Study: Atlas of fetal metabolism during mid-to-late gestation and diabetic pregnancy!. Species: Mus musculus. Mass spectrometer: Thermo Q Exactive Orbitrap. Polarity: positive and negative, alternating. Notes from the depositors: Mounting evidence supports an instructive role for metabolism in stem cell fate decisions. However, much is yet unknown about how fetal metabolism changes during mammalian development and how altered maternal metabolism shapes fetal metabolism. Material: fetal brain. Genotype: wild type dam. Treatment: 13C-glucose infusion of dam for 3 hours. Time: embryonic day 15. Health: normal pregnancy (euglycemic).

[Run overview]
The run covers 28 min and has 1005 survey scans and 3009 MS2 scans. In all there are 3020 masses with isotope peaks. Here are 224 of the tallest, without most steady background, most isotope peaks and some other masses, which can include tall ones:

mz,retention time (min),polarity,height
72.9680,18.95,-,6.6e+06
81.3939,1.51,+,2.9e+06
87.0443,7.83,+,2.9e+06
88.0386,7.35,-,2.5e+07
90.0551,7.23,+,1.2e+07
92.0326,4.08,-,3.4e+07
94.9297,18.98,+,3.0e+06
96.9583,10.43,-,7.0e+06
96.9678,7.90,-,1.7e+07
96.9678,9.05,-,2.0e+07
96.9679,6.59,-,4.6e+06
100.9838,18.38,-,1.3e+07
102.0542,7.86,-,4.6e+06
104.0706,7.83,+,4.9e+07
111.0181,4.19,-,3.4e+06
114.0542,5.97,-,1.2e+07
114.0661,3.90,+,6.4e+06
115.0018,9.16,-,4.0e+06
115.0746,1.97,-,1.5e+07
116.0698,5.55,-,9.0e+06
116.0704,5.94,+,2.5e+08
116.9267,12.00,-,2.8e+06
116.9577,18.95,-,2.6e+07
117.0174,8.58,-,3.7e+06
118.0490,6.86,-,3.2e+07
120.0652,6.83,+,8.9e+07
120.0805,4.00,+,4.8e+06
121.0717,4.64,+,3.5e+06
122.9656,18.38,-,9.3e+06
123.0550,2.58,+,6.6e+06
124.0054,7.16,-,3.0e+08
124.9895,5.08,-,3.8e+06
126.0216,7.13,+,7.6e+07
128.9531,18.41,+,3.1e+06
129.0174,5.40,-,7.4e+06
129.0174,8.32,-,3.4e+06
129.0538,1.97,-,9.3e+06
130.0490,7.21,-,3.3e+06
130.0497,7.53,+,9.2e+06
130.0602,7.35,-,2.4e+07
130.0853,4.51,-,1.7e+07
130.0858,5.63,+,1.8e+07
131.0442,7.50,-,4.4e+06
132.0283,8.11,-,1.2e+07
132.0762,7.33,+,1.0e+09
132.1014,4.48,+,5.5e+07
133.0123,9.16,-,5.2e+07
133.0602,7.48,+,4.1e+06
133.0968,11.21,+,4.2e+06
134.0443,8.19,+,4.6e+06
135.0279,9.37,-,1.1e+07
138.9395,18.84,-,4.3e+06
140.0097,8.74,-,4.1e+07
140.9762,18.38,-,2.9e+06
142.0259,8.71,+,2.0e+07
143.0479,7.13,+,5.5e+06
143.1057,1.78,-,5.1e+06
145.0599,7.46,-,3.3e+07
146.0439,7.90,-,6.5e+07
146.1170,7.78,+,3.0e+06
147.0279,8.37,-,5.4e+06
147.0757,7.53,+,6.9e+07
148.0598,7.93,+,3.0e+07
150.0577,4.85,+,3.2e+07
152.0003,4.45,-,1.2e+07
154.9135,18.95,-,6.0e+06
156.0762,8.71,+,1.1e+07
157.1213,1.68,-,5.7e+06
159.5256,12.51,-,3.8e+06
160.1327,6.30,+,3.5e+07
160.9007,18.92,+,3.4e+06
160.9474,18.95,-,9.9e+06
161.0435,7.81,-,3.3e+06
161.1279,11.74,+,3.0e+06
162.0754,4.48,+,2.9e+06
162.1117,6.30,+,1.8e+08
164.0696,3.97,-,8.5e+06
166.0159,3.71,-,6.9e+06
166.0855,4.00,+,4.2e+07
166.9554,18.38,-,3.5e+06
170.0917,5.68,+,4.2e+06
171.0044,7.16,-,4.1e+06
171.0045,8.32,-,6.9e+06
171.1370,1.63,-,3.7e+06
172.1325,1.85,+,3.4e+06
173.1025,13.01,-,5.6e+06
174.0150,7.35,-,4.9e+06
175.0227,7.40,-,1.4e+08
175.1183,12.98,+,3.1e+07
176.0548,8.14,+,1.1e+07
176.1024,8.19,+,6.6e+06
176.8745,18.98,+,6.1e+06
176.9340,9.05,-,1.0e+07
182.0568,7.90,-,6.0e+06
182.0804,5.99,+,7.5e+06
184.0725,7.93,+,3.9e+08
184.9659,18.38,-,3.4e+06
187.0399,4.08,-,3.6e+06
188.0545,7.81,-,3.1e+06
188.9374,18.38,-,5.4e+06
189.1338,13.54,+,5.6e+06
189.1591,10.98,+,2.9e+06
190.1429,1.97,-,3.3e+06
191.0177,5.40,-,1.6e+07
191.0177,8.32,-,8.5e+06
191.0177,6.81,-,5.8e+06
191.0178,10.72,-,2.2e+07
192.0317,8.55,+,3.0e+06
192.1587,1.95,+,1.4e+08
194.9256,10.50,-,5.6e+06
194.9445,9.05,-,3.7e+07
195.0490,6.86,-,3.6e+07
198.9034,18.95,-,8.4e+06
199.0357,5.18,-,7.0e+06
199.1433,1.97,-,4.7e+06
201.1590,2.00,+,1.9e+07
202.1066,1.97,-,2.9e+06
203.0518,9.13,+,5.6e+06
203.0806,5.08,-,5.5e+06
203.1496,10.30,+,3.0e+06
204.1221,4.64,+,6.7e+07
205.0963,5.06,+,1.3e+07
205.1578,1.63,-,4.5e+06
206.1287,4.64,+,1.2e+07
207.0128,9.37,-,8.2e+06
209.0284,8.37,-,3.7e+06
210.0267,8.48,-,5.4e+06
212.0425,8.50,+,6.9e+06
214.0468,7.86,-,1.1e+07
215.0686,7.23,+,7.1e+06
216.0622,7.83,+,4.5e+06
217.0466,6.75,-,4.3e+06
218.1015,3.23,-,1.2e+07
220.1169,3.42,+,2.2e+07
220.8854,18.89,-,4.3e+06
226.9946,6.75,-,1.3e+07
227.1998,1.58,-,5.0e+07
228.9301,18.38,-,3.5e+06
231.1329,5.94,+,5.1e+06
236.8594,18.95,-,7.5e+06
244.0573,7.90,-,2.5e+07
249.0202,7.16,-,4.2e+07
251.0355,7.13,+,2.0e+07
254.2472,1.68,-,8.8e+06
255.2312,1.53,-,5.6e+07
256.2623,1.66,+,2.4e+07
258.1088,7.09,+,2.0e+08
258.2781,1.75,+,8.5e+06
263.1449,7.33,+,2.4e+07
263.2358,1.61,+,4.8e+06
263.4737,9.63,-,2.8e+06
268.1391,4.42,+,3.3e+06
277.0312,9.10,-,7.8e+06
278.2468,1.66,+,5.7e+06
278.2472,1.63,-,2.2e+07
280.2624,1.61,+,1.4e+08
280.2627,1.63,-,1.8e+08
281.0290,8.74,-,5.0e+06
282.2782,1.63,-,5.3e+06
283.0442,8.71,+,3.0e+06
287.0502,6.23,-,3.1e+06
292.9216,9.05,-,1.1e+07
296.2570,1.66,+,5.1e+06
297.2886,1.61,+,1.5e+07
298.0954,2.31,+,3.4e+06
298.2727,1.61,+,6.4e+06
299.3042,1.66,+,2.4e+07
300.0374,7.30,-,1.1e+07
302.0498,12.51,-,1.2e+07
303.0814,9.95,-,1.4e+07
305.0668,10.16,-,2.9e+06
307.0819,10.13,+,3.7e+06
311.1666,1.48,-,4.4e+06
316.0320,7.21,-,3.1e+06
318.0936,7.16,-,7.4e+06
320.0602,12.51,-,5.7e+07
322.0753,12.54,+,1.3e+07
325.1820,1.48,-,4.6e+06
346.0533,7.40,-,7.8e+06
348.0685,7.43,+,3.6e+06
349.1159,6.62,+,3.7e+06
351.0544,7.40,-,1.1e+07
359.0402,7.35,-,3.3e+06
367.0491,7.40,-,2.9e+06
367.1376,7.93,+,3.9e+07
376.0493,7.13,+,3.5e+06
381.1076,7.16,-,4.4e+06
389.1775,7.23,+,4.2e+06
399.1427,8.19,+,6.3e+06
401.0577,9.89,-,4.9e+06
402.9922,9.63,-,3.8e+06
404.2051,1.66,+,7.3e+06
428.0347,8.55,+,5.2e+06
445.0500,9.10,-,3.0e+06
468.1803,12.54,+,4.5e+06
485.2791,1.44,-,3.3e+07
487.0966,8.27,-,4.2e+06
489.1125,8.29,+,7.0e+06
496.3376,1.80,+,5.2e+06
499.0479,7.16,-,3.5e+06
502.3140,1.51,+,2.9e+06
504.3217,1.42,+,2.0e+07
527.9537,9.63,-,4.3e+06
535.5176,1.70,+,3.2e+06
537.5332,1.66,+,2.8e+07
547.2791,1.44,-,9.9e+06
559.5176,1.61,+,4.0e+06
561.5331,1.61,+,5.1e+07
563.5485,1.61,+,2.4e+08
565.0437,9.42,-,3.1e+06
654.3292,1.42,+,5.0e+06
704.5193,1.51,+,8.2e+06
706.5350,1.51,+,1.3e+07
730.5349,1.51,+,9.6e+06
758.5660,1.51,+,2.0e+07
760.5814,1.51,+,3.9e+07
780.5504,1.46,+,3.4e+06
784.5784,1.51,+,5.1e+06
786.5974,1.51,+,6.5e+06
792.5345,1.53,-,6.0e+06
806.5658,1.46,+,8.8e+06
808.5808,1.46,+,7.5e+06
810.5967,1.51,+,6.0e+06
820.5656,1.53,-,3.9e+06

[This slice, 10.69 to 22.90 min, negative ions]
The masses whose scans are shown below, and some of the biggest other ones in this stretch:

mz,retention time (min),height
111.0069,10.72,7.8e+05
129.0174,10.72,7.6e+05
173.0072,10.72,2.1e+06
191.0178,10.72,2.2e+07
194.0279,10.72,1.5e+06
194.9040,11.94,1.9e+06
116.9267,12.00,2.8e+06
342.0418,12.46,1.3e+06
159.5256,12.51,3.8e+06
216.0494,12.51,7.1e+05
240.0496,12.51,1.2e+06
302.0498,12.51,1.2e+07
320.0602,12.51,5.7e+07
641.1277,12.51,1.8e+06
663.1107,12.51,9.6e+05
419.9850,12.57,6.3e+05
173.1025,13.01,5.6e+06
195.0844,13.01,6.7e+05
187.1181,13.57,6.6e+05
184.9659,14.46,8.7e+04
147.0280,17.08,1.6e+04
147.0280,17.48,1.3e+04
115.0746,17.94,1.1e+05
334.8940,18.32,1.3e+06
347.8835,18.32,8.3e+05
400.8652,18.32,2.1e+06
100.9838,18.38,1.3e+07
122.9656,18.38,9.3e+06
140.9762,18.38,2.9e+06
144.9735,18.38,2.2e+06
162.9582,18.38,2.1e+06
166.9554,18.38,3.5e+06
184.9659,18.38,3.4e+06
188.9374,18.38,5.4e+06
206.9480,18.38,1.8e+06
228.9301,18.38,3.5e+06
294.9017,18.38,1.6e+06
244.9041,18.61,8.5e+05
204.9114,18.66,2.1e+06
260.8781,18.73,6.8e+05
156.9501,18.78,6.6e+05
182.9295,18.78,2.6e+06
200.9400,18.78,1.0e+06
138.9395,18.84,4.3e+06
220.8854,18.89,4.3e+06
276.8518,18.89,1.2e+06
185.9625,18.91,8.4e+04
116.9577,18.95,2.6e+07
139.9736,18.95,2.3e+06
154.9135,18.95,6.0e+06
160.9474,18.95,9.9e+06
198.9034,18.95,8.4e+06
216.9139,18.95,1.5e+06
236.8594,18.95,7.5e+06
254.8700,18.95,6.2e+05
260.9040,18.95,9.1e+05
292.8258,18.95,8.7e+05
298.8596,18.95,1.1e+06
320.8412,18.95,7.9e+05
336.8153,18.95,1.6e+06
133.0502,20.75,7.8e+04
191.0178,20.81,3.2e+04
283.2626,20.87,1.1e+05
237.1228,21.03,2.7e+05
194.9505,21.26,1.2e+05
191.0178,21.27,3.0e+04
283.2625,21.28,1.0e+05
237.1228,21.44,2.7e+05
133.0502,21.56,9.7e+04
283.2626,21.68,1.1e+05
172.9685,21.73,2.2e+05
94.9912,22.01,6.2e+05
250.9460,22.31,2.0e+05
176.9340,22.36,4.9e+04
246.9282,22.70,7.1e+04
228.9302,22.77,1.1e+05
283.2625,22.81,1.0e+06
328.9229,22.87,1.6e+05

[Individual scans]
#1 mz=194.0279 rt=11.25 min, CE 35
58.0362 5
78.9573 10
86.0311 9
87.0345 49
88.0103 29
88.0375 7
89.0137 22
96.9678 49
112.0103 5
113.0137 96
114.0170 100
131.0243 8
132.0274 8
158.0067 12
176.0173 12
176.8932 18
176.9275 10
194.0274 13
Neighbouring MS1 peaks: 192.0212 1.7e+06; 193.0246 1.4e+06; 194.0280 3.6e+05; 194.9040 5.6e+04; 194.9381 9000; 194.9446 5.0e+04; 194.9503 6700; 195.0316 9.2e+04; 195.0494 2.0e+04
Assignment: Neutral losses: H2O to 176.0173, 2 H2O to 158.0067.

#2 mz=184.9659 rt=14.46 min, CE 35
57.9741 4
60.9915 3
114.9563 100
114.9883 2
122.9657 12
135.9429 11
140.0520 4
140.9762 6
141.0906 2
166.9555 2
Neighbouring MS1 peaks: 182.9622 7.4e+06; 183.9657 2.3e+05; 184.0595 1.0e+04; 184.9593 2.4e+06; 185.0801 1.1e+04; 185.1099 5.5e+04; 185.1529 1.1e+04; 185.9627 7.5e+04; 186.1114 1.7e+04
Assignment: Reads as inorganic or metal-containing ion. The spectrum may be mixed.

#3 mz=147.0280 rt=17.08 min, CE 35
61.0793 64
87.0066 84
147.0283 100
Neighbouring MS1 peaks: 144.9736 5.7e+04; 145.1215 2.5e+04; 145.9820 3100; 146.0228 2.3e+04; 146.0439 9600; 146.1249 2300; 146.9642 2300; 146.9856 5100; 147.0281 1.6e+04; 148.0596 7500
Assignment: Best ion formula, uncertain: C5H7O5-. This scan alone may not settle the call.

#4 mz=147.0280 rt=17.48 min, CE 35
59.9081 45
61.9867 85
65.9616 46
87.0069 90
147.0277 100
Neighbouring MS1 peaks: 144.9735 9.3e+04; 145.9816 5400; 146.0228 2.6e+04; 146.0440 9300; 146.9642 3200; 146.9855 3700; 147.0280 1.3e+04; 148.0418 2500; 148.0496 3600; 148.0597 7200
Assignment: Reads as inorganic or metal-containing ion.

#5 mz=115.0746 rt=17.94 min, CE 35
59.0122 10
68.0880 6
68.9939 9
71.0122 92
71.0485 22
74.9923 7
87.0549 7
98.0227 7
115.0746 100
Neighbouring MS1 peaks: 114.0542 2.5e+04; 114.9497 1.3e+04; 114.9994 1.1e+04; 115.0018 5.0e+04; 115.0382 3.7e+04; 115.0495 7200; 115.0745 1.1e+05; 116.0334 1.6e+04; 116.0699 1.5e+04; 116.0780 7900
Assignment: Small ions: 87.0549 C3H7N2O-. The spectrum may be mixed.

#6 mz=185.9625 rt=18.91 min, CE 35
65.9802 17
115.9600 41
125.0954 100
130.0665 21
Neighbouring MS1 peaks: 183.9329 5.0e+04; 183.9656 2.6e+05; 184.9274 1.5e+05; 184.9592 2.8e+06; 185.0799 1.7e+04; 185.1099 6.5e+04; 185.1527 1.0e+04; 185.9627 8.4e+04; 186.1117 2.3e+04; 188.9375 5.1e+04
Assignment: Reads as inorganic or metal-containing ion. This scan alone may not settle the call.

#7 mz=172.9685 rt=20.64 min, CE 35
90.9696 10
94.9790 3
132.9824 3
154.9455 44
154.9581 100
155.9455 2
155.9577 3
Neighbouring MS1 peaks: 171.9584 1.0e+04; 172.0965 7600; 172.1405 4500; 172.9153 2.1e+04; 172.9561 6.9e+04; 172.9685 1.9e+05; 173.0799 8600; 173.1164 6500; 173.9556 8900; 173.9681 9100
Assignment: Reads as inorganic or metal-containing ion.

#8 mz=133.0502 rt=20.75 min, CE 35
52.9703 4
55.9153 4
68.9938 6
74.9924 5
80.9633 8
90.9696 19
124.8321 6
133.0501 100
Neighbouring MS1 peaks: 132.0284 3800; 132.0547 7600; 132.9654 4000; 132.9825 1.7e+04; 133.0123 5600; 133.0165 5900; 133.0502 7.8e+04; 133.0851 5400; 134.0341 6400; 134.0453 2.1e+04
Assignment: The ion is C5H9O4-. This scan alone may not settle the call.

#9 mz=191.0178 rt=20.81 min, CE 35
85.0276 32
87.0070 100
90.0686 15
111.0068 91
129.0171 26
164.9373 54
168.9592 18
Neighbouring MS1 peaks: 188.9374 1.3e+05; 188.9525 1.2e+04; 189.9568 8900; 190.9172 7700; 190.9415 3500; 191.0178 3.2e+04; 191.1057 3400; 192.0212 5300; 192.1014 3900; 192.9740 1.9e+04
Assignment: The ion is C6H7O7-. This scan alone may not settle the call. Some main peaks are unassigned, so the spectrum may be mixed.

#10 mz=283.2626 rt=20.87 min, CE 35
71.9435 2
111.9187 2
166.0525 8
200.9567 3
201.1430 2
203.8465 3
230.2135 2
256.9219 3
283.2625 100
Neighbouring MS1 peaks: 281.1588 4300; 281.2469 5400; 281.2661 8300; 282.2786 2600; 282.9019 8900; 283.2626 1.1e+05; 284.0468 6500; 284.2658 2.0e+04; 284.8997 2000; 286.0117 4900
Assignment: Best ion formula, uncertain: C18H35O2-.

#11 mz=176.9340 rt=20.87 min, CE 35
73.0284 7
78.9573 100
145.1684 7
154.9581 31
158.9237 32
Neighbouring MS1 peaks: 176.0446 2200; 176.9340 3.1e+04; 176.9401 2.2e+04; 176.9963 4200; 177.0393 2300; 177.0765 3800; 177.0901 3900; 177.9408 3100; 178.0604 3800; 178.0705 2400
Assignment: Reads as inorganic or metal-containing ion. The spectrum may be mixed.

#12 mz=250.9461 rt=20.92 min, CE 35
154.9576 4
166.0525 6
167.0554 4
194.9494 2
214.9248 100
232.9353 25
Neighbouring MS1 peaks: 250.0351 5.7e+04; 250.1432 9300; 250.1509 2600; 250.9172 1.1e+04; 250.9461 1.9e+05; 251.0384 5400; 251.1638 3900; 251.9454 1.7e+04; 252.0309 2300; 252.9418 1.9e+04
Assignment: Reads as inorganic or metal-containing ion.

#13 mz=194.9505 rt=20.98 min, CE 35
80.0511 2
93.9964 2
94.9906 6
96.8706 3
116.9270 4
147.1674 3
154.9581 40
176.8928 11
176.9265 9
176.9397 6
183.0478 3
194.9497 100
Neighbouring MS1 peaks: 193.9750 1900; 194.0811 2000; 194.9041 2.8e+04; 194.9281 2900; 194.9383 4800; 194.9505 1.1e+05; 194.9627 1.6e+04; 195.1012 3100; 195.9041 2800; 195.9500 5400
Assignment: Reads as inorganic or metal-containing ion.

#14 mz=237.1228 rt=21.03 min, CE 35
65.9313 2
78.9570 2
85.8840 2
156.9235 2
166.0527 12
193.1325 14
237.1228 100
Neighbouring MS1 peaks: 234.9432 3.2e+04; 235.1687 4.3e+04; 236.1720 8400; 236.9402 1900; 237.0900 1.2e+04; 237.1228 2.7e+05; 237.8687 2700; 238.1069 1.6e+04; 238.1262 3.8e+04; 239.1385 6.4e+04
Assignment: Best ion formula, uncertain: C12H17N2O3-. This scan alone may not settle the call.

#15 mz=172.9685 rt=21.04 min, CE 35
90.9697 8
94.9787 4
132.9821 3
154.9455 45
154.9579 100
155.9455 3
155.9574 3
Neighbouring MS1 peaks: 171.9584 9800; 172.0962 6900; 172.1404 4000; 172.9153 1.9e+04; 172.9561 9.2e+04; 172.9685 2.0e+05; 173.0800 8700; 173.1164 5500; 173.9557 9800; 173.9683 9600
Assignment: Reads as inorganic or metal-containing ion.

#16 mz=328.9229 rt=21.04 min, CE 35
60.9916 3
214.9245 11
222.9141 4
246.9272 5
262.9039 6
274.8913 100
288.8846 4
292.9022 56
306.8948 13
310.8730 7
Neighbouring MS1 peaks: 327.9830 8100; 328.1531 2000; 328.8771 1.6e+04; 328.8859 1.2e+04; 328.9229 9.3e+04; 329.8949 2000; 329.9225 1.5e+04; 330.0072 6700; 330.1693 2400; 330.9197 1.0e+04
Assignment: Reads as inorganic or metal-containing ion.

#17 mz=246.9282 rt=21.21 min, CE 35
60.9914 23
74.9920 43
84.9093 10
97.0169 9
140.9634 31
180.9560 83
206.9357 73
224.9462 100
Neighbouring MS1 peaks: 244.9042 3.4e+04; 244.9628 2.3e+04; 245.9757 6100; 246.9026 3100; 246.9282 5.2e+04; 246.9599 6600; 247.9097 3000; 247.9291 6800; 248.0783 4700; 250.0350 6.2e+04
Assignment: Reads as inorganic or metal-containing ion.

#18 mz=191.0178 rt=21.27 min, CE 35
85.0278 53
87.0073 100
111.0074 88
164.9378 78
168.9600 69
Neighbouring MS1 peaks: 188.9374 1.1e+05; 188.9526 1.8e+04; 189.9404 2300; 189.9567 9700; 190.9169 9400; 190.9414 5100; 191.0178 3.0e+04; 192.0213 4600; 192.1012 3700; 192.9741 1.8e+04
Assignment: The ion is C6H7O7-. This scan alone may not settle the call. Some main peaks are unassigned, so the spectrum may be mixed.

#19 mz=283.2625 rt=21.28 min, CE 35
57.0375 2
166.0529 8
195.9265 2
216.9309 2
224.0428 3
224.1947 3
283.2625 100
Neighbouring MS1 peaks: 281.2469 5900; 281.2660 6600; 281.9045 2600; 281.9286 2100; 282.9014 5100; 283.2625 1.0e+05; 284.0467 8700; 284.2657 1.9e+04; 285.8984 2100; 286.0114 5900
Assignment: Best ion formula, uncertain: C18H35O2-.

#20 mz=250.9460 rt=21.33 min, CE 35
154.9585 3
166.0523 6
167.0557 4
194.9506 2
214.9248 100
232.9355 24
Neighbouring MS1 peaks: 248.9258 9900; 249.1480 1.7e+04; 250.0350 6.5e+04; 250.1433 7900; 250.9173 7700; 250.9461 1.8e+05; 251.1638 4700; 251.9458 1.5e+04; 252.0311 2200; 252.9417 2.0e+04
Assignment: Reads as inorganic or metal-containing ion.

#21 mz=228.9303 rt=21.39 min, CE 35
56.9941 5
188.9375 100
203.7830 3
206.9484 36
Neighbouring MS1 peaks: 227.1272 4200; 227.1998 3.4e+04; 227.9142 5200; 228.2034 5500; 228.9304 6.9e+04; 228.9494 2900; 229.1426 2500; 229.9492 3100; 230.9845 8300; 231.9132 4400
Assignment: Reads as inorganic or metal-containing ion.

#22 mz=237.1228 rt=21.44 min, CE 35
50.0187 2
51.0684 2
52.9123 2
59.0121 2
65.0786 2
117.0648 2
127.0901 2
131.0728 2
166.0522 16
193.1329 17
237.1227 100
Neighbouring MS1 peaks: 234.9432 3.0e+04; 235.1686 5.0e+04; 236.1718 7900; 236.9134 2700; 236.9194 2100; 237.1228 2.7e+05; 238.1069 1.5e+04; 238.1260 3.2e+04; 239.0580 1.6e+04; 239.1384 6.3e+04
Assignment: Best ion formula, uncertain: C12H17N2O3-. This scan alone may not settle the call.
Fragment ions: 237.1227 C12H17N2O3- precursor; 193.1329 C11H17N2O- (CO2 lost); 166.0522 C8H8NO3- (C4H9N lost)

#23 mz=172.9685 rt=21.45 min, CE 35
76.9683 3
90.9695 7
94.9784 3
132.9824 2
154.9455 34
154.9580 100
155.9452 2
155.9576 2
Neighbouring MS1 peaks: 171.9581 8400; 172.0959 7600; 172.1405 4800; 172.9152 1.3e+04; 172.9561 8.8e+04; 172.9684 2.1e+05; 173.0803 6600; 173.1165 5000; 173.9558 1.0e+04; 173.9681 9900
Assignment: Reads as inorganic or metal-containing ion.

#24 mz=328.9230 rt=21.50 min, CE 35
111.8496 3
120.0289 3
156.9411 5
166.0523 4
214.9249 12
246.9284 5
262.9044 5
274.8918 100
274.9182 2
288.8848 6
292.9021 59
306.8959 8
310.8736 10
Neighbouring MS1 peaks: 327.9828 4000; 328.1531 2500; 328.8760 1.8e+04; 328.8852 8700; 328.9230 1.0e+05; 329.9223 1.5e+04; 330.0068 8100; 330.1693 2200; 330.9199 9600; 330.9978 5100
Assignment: Reads as inorganic or metal-containing ion.

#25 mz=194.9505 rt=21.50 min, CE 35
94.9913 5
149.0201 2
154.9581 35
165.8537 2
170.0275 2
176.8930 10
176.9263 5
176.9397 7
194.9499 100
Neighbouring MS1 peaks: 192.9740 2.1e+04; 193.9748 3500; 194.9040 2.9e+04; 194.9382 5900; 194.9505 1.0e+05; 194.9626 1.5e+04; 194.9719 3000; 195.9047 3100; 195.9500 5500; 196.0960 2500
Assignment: Reads as inorganic or metal-containing ion.

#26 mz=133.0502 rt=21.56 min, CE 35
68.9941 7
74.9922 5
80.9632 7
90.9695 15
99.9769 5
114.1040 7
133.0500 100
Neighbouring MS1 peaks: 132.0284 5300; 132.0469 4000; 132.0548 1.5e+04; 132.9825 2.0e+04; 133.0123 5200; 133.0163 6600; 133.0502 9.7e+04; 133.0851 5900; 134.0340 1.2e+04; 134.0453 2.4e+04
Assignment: The ion is C5H9O4-. This scan alone may not settle the call.

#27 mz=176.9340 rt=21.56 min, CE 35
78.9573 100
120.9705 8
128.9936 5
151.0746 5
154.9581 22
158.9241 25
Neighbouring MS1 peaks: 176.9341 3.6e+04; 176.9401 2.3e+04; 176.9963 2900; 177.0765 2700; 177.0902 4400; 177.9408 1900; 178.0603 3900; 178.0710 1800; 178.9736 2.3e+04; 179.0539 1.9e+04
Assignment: Reads as inorganic or metal-containing ion.

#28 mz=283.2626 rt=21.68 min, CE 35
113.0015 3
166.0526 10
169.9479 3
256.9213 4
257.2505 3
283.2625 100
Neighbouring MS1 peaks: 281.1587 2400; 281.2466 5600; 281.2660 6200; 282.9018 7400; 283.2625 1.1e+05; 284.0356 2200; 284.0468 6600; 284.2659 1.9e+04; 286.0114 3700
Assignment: Best ion formula, uncertain: C18H35O2-.

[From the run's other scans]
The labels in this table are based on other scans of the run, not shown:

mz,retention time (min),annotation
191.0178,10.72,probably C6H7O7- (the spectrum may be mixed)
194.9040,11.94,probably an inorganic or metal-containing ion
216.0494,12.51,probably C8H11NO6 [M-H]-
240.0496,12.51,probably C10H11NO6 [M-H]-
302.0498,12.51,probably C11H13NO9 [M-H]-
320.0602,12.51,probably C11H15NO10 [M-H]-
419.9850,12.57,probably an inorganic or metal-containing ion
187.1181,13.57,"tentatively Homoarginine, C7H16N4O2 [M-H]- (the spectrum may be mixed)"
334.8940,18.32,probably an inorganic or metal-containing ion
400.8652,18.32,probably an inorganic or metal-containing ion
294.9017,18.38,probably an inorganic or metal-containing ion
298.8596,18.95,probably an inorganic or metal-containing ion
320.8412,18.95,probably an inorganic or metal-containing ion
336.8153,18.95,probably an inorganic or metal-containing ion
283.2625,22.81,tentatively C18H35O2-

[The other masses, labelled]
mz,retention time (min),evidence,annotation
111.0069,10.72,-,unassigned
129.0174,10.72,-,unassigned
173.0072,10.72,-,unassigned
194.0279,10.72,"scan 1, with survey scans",probably an isotope peak of 193.0244
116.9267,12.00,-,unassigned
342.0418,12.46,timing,probably [M+Na-2H]- of the molecule that gives 320.0602 (C11H15NO10)
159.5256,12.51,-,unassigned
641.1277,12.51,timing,probably [2M-H]- of the molecule that gives 320.0602 (C11H15NO10)
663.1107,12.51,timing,probably [2M+Na-2H]- of the molecule that gives 320.0602 (C11H15NO10)
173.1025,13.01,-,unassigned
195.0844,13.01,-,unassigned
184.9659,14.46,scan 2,probably an inorganic or metal-containing ion
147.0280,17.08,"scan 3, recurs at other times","tentatively C5H7O5- (perhaps background, or a peak's tail)"
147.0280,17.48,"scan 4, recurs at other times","probably an inorganic or metal-containing ion (perhaps background, or a peak's tail)"
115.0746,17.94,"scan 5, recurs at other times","unassigned (perhaps background, or a peak's tail)"
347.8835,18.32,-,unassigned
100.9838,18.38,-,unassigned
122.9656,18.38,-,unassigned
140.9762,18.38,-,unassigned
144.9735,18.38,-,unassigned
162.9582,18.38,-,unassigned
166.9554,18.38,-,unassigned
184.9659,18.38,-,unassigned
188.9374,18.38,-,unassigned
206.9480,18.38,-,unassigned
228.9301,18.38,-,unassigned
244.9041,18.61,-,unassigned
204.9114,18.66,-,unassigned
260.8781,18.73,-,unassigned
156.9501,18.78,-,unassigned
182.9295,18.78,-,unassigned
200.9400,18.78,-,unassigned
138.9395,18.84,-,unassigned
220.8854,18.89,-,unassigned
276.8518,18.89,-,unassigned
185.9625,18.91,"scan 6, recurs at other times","probably an inorganic or metal-containing ion (perhaps background, or a peak's tail)"
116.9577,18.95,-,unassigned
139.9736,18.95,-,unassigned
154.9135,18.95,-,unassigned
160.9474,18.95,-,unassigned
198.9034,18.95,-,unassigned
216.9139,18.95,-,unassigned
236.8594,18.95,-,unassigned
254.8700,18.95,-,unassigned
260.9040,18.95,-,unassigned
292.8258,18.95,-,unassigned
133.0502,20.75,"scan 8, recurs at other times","probably C5H9O4- (perhaps background, or a peak's tail)"
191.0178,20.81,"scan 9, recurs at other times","probably C6H7O7- (the spectrum may be mixed) (perhaps background, or a peak's tail)"
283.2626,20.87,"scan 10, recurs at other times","tentatively C18H35O2- (perhaps background, or a peak's tail)"
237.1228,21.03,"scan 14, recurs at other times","tentatively C12H17N2O3- (perhaps background, or a peak's tail)"
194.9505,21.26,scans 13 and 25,probably an inorganic or metal-containing ion
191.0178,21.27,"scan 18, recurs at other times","probably C6H7O7- (the spectrum may be mixed) (perhaps background, or a peak's tail)"
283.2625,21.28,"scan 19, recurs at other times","tentatively C18H35O2- (perhaps background, or a peak's tail)"
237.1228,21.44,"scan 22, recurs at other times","tentatively C12H17N2O3- (perhaps background, or a peak's tail)"
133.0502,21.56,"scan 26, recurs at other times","probably C5H9O4- (perhaps background, or a peak's tail)"
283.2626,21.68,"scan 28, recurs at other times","tentatively C18H35O2- (perhaps background, or a peak's tail)"
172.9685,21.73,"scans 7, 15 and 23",probably an inorganic or metal-containing ion
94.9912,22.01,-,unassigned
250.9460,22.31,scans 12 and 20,probably an inorganic or metal-containing ion
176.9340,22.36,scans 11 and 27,probably an inorganic or metal-containing ion
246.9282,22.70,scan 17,probably an inorganic or metal-containing ion
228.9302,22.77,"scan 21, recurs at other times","probably an inorganic or metal-containing ion (perhaps background, or a peak's tail)"
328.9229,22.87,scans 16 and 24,probably an inorganic or metal-containing ion

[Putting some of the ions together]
- At 12.51 min, 4 masses probably come from one molecule, C11H15NO10: 320.0602 [M-H]-, 342.0418 [M+Na-2H]-, 641.1277 [2M-H]- and 663.1107 [2M+Na-2H]-.